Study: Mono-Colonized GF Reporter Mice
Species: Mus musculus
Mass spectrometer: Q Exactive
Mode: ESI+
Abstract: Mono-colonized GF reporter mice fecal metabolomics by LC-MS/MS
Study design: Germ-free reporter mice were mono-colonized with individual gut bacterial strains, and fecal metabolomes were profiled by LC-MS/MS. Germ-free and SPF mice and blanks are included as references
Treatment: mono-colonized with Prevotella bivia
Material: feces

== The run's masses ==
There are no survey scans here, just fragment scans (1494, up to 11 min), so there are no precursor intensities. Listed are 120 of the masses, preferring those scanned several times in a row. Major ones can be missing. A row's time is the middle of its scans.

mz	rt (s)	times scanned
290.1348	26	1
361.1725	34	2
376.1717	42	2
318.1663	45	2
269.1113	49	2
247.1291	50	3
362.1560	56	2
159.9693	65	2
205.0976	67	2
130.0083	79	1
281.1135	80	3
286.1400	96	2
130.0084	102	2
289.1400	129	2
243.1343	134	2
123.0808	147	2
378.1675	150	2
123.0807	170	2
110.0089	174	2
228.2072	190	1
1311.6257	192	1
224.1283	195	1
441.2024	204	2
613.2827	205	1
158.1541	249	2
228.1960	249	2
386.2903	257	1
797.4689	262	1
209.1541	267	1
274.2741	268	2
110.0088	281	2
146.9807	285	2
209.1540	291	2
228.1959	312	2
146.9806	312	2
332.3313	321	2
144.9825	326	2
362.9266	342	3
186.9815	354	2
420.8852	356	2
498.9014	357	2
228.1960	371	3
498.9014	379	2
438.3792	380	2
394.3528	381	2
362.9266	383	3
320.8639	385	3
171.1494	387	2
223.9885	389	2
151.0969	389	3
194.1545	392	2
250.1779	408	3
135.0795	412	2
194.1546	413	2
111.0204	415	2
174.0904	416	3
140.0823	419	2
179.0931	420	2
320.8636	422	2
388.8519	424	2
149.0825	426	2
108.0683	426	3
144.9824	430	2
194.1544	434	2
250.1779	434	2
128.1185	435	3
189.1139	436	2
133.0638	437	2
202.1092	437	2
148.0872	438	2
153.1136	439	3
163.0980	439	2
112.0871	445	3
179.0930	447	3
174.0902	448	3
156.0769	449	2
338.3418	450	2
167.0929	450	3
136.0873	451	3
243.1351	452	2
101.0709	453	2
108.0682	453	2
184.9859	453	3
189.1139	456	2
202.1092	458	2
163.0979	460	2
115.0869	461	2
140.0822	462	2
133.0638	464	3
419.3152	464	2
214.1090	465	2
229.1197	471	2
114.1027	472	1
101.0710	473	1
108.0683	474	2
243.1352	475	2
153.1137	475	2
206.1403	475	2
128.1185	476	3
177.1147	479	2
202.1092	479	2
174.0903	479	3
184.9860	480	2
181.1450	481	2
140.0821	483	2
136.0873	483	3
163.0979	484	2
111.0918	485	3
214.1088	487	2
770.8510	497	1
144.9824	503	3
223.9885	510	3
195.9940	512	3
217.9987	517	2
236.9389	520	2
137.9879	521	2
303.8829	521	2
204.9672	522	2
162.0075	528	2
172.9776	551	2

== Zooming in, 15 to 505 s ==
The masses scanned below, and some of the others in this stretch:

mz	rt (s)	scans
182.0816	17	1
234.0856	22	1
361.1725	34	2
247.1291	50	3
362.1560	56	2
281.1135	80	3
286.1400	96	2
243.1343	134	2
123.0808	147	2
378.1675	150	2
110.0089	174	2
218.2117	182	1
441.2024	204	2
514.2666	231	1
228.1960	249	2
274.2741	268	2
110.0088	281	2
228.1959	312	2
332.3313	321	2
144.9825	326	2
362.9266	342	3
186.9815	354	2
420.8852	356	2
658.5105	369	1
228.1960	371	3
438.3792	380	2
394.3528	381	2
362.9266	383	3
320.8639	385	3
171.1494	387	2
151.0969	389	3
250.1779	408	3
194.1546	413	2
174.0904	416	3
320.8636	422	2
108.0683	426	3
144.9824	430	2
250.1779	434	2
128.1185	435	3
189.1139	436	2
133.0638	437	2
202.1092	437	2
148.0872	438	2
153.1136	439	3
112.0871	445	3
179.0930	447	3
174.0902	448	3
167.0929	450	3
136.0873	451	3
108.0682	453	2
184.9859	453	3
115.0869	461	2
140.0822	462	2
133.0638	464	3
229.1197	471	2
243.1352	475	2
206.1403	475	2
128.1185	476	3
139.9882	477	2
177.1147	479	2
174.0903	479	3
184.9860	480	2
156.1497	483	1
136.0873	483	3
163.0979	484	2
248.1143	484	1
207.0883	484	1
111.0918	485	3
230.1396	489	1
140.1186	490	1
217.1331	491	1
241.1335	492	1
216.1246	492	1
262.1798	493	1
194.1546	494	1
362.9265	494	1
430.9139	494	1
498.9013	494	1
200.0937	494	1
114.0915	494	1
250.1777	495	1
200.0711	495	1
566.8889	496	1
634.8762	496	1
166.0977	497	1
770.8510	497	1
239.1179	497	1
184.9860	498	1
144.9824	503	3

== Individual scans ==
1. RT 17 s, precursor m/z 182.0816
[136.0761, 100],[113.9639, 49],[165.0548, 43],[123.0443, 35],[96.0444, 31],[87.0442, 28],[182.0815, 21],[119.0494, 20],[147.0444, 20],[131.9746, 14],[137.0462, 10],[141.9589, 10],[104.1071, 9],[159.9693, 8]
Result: Peaks explained: 165.0548 C9H9O3+, 136.0761 C8H10NO+, 123.0443 C7H7O2+, 119.0494 C8H7O+, 96.0444 C5H6NO+, 87.0442 C4H7O2+. Ion formula C9H12NO3+; adduct and structure open. Estimated probability 1.00.

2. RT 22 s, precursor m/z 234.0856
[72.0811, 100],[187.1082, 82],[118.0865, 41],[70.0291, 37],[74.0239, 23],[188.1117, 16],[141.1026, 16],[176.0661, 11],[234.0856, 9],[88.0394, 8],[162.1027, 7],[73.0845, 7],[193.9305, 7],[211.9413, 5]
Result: Ion formula C9H13N3NaO3+; adduct and structure open. This ion alone may not settle the call. Estimated probability 0.98.

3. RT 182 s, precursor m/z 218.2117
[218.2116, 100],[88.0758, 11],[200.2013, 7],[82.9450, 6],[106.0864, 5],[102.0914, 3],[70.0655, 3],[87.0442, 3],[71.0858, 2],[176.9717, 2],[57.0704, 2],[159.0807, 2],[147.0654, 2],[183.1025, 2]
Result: Assigned product ions: 200.2013 C12H26NO+, 87.0442 C4H7O2+, 71.0858 C5H11+, 57.0704 C4H9+. Ion formula C12H28NO2+; adduct and structure open. Estimated probability 1.00.

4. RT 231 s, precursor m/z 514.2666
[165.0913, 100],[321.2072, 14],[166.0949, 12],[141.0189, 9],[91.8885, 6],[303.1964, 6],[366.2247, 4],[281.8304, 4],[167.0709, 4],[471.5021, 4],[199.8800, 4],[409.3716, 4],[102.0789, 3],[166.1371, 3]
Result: C25H40NO10+; most likely C25H36O10 as [M+NH4]+. No structure assigned. Estimated probability 0.97. Likely class: Organooxygen compounds.
Structure candidates for C25H36O10 [M+NH4]+, most likely first: alpha-CMBHC glucuronide, Cc1c(C)c2c(c(C)c1OC1OC(C(=O)O)C(O)C(O)C1O)CCC(C)(CCCC(C)C(=O)O)O2, p=0.16 | none of these, p=0.84

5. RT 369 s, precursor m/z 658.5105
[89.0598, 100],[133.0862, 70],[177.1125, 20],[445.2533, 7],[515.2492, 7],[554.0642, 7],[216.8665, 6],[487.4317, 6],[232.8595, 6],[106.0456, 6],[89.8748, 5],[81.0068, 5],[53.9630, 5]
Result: Peaks explained: 177.1125 C8H17O4+, 133.0862 C6H13O3+, 89.0598 C4H9O2+. C33H72NO11+; most likely C33H68O11 as [M+NH4]+. No structure assigned. Estimated probability 0.92. Likely class: Organooxygen compounds.

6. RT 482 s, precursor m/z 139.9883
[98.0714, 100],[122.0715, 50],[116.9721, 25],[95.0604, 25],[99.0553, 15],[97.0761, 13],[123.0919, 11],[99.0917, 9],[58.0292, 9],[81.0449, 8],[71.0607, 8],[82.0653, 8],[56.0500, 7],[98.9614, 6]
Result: Unassigned.

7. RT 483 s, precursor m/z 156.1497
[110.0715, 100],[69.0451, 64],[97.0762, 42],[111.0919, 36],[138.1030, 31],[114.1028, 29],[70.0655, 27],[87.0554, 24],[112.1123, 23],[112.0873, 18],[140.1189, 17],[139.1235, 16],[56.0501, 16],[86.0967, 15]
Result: Precursor loses NH3 to 139.1235, C3H6 to 114.1028, C2H7N to 111.0919, C3H9N to 97.0762. Assigned ions: 114.1028 C5H12N3+, 112.1123 C7H14N+, 111.0919 C6H11N2+, 97.0762 C5H9N2+, 70.0655 C4H8N+, 69.0451 C3H5N2+. C8H18N3+; most likely C8H17N3 as [M+H]+. No structure assigned. Estimated probability 0.84.

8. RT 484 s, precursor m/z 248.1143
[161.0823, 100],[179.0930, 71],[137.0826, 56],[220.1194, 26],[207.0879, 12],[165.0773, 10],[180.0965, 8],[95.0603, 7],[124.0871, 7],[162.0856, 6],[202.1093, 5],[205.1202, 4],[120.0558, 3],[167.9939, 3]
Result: Precursor loses CO to 220.1194. Peaks explained: 179.0930 C8H11N4O+, 161.0823 C8H9N4+, 137.0826 C6H9N4+. Tentative composition C11H14N5O2+. Estimated probability 0.61.

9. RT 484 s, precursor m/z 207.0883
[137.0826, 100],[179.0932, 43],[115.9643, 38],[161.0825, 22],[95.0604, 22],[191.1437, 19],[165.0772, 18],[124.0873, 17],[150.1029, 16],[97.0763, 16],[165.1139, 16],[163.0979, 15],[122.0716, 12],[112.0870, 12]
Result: Precursor loses CO to 179.0932, C2H2O to 165.0772, CO2 to 163.0979, CH2O2 to 161.0825. Fragments: 179.0932 C8H11N4O+, 161.0825 C8H9N4+, 137.0826 C6H9N4+. Tentative composition C9H11N4O2+. Estimated probability 0.56.

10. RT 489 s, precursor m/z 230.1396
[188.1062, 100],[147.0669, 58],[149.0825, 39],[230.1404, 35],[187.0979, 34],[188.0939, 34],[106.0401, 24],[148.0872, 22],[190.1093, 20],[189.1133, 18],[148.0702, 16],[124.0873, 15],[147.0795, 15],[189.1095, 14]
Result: C12H16N5+; most likely C12H15N5 as [M+H]+. No structure assigned. This scan alone may not settle the call. Estimated probability 0.72.

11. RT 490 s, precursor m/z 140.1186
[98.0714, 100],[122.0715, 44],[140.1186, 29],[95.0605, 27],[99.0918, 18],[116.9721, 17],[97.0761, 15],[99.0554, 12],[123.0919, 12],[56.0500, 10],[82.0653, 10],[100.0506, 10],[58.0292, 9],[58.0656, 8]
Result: Precursor loses NH3 to 123.0919, C3H6 to 98.0714, C2H7N to 95.0605. Peaks explained: 123.0919 C7H11N2+, 99.0918 C5H11N2+, 98.0714 C4H8N3+, 97.0761 C5H9N2+, 95.0605 C5H7N2+, 56.0500 C3H6N+. C7H14N3+; most likely C7H13N3 as [M+H]+. No structure assigned. Estimated probability 0.87.

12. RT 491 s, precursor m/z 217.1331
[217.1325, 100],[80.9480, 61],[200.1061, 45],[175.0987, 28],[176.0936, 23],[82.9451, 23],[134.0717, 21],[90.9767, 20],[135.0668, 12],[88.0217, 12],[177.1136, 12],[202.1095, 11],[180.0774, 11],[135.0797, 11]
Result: Precursor loses NH3 to 200.1061. Tentative composition C13H17N2O+. This ion alone may not settle the call.

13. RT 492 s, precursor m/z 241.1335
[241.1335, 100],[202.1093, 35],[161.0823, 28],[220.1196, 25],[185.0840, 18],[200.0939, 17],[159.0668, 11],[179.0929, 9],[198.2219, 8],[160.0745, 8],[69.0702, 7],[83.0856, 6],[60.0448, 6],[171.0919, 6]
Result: Small ions: 171.0919 C11H11N2+, 83.0856 C6H11+, 69.0702 C5H9+, 60.0448 C2H6NO+.

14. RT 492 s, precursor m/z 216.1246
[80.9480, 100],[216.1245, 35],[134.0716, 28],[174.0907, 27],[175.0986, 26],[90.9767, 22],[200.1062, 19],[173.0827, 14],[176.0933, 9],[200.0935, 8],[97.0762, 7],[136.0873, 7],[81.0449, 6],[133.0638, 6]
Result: Tentative composition C11H14N5+. This ion alone may not settle the call.

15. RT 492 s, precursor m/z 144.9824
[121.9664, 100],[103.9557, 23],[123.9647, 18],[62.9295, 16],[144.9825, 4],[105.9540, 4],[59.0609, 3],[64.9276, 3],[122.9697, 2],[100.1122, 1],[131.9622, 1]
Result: Likely inorganic or metal-containing ion. Estimated probability 0.80.

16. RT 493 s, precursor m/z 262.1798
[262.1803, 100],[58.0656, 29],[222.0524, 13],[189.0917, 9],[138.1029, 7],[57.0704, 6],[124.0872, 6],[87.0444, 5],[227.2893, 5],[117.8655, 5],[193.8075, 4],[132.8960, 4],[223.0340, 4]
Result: Tentative composition C16H24NO2+. This scan alone may not settle the call. Estimated probability 0.81.

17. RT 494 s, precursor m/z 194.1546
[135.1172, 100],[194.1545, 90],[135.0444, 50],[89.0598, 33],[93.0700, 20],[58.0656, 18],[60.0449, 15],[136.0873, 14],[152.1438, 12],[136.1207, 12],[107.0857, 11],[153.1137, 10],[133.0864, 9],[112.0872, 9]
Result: Precursor loses C2H2O to 152.1438. C12H20NO+; most likely C12H19NO as [M+H]+. No structure assigned. This scan alone may not settle the call. Estimated probability 0.79.

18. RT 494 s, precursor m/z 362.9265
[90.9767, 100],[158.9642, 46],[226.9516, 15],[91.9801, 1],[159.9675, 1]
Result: Likely salt cluster ion. Estimated probability 0.94.

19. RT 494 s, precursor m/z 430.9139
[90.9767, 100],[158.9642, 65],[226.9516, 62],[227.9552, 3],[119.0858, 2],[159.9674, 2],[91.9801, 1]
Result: Likely salt cluster ion. Estimated probability 0.84.

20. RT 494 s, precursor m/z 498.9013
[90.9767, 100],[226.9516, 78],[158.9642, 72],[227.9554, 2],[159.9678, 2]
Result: Likely salt cluster ion. Estimated probability 0.96.

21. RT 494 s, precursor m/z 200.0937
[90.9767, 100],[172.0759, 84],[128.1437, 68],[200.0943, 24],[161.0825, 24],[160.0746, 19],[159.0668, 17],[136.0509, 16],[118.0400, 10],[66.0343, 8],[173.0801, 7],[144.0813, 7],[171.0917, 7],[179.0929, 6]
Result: Tentative composition C10H10N5+. This spectrum alone may not be enough to confirm it.

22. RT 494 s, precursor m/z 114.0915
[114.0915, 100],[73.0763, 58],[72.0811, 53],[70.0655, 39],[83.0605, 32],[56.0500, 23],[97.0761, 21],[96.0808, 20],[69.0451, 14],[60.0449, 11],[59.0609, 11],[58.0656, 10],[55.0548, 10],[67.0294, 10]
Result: Precursor loses H2O to 96.0808, C2H2O to 72.0811. Fragments: 72.0811 C4H10N+, 70.0655 C4H8N+. C6H12NO+; most likely C6H11NO as [M+H]+. No structure assigned. Estimated probability 0.76.

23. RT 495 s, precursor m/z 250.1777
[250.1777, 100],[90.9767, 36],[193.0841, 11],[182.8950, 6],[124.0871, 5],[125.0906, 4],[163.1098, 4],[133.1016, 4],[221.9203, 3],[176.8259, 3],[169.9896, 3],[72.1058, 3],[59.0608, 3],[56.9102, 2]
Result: Tentative composition C13H25NNaO2+. This ion alone may not settle the call.

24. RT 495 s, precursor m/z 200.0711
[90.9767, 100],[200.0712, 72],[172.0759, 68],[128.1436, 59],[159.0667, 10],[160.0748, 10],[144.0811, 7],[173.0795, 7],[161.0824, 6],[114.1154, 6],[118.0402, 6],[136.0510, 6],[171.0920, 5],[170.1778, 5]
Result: Precursor loses CO to 172.0759. Tentative composition C12H10NO2+. This spectrum alone may not be enough to confirm it.

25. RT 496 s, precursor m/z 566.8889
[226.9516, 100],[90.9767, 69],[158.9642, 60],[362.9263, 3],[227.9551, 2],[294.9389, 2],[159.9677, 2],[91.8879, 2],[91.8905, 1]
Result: Likely salt cluster ion. Estimated probability 0.80.

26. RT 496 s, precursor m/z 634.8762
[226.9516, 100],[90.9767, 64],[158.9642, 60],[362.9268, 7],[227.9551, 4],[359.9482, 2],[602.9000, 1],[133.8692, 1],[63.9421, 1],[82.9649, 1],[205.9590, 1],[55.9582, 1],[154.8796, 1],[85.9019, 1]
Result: Likely salt cluster ion. Estimated probability 0.80.

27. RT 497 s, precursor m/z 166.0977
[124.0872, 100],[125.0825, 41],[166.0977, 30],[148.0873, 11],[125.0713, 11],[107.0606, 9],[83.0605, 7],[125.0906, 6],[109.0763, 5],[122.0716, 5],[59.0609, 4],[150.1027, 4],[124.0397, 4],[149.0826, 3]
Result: Precursor loses H2O to 148.0873, C2H2O to 124.0872. Fragment formulas: 148.0873 C8H10N3+, 125.0713 C6H9N2O+, 124.0872 C6H10N3+. C8H12N3O+; most likely C8H11N3O as [M+H]+. No structure assigned. Estimated probability 0.90.
Structure candidates for C8H11N3O [M+H]+, most likely first: N-(2,5-dimethylpyrimidin-4-yl)acetamide, CC(=O)Nc1nc(C)ncc1C (in silico), p=0.09 | CC(=O)Nc1cnc(C)nc1C (in silico), p=0.04 | CC(=O)Nc1nc(C)cnc1C (in silico), p=0.04 | none of these, p=0.83

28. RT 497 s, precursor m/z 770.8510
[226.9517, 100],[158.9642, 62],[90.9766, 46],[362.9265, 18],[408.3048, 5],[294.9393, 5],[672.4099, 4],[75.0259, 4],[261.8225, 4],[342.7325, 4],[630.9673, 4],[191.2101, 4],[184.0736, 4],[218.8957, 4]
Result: Likely salt cluster ion. This scan alone may not settle the call. Estimated probability 0.88.

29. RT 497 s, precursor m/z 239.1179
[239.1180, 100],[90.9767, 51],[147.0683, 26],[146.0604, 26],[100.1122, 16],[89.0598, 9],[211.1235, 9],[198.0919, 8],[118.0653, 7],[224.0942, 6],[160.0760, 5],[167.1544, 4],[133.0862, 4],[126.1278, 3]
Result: Precursor loses CO to 211.1235. C15H15N2O+; most likely C15H14N2O as [M+H]+. No structure assigned. This scan alone may not settle the call. Estimated probability 0.86.
Structure candidates for C15H14N2O [M+H]+, most likely first: 1-methyl-3-(pyridin-4-ylmethyl)-3H-indol-2-one, CN1C(=O)C(Cc2ccncc2)c2ccccc21, p=0.09 | 1-methyl-3-(pyridin-3-ylmethyl)-3H-indol-2-one, CN1C(=O)C(Cc2cccnc2)c2ccccc21, p=0.03 | none of these, p=0.88

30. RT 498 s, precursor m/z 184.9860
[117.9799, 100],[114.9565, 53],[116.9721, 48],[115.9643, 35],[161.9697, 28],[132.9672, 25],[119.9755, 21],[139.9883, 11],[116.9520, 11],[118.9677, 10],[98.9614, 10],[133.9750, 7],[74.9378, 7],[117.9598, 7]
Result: Likely inorganic or metal-containing ion. Estimated probability 0.80.

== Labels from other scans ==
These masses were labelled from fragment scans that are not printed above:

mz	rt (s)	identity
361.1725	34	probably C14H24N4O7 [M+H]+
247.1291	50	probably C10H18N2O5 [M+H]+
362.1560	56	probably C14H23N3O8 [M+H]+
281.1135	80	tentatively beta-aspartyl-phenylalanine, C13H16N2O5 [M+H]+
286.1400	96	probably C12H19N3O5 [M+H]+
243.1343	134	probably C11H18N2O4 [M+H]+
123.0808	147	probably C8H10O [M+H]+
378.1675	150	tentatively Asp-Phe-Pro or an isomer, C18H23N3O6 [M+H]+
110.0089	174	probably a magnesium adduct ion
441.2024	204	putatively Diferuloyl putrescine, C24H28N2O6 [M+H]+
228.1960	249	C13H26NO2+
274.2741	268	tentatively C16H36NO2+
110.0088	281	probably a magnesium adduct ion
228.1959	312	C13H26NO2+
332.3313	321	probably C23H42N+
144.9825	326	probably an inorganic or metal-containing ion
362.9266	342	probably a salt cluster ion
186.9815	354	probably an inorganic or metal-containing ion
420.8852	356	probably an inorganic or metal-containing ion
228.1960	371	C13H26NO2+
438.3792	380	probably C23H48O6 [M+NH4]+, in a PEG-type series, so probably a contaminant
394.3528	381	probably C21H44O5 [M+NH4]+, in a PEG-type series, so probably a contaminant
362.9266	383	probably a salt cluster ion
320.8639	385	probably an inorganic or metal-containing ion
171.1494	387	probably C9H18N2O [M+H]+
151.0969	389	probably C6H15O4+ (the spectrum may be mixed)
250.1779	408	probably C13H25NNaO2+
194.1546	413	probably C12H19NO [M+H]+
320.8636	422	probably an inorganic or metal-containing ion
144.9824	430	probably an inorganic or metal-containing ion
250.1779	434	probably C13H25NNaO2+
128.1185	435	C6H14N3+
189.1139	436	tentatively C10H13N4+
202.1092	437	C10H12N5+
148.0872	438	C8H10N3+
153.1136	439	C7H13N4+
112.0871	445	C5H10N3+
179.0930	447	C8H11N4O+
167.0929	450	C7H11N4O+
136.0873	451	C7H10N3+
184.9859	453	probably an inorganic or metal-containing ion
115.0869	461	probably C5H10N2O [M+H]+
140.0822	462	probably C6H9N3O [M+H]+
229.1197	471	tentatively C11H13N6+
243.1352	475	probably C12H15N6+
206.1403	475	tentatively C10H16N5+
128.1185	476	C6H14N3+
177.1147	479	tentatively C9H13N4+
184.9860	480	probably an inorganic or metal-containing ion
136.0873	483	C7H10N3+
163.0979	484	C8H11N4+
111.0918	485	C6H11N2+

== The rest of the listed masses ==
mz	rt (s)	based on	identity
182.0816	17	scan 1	C9H12NO3+
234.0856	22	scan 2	probably C9H13N3NaO3+
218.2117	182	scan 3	C12H28NO2+
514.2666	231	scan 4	probably C25H36O10 [M+NH4]+
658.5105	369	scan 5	probably C33H68O11 [M+NH4]+
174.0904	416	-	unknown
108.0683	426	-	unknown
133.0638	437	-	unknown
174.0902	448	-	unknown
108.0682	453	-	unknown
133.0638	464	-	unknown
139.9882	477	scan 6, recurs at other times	unknown (perhaps background, or a peak's tail)
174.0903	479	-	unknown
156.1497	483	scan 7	probably C8H17N3 [M+H]+
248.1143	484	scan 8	tentatively C11H14N5O2+
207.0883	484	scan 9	tentatively C9H11N4O2+
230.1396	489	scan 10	probably C12H15N5 [M+H]+
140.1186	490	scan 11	probably C7H13N3 [M+H]+
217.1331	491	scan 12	tentatively C13H17N2O+
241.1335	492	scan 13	unknown
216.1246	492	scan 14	tentatively C11H14N5+
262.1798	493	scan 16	tentatively C16H24NO2+
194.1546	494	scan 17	probably C12H19NO [M+H]+
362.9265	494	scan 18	probably a salt cluster ion
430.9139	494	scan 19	probably a salt cluster ion
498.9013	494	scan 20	probably a salt cluster ion
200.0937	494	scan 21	tentatively C10H10N5+
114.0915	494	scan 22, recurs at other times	probably C6H11NO [M+H]+ (perhaps background, or a peak's tail)
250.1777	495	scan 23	tentatively C13H25NNaO2+
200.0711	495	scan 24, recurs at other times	tentatively C12H10NO2+ (perhaps background, or a peak's tail)
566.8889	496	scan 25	probably a salt cluster ion
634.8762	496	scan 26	probably a salt cluster ion
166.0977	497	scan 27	probably C8H11N3O [M+H]+
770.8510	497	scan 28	probably a salt cluster ion
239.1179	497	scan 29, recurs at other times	probably C15H14N2O [M+H]+ (perhaps background, or a peak's tail)
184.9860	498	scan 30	probably an inorganic or metal-containing ion
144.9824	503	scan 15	probably an inorganic or metal-containing ion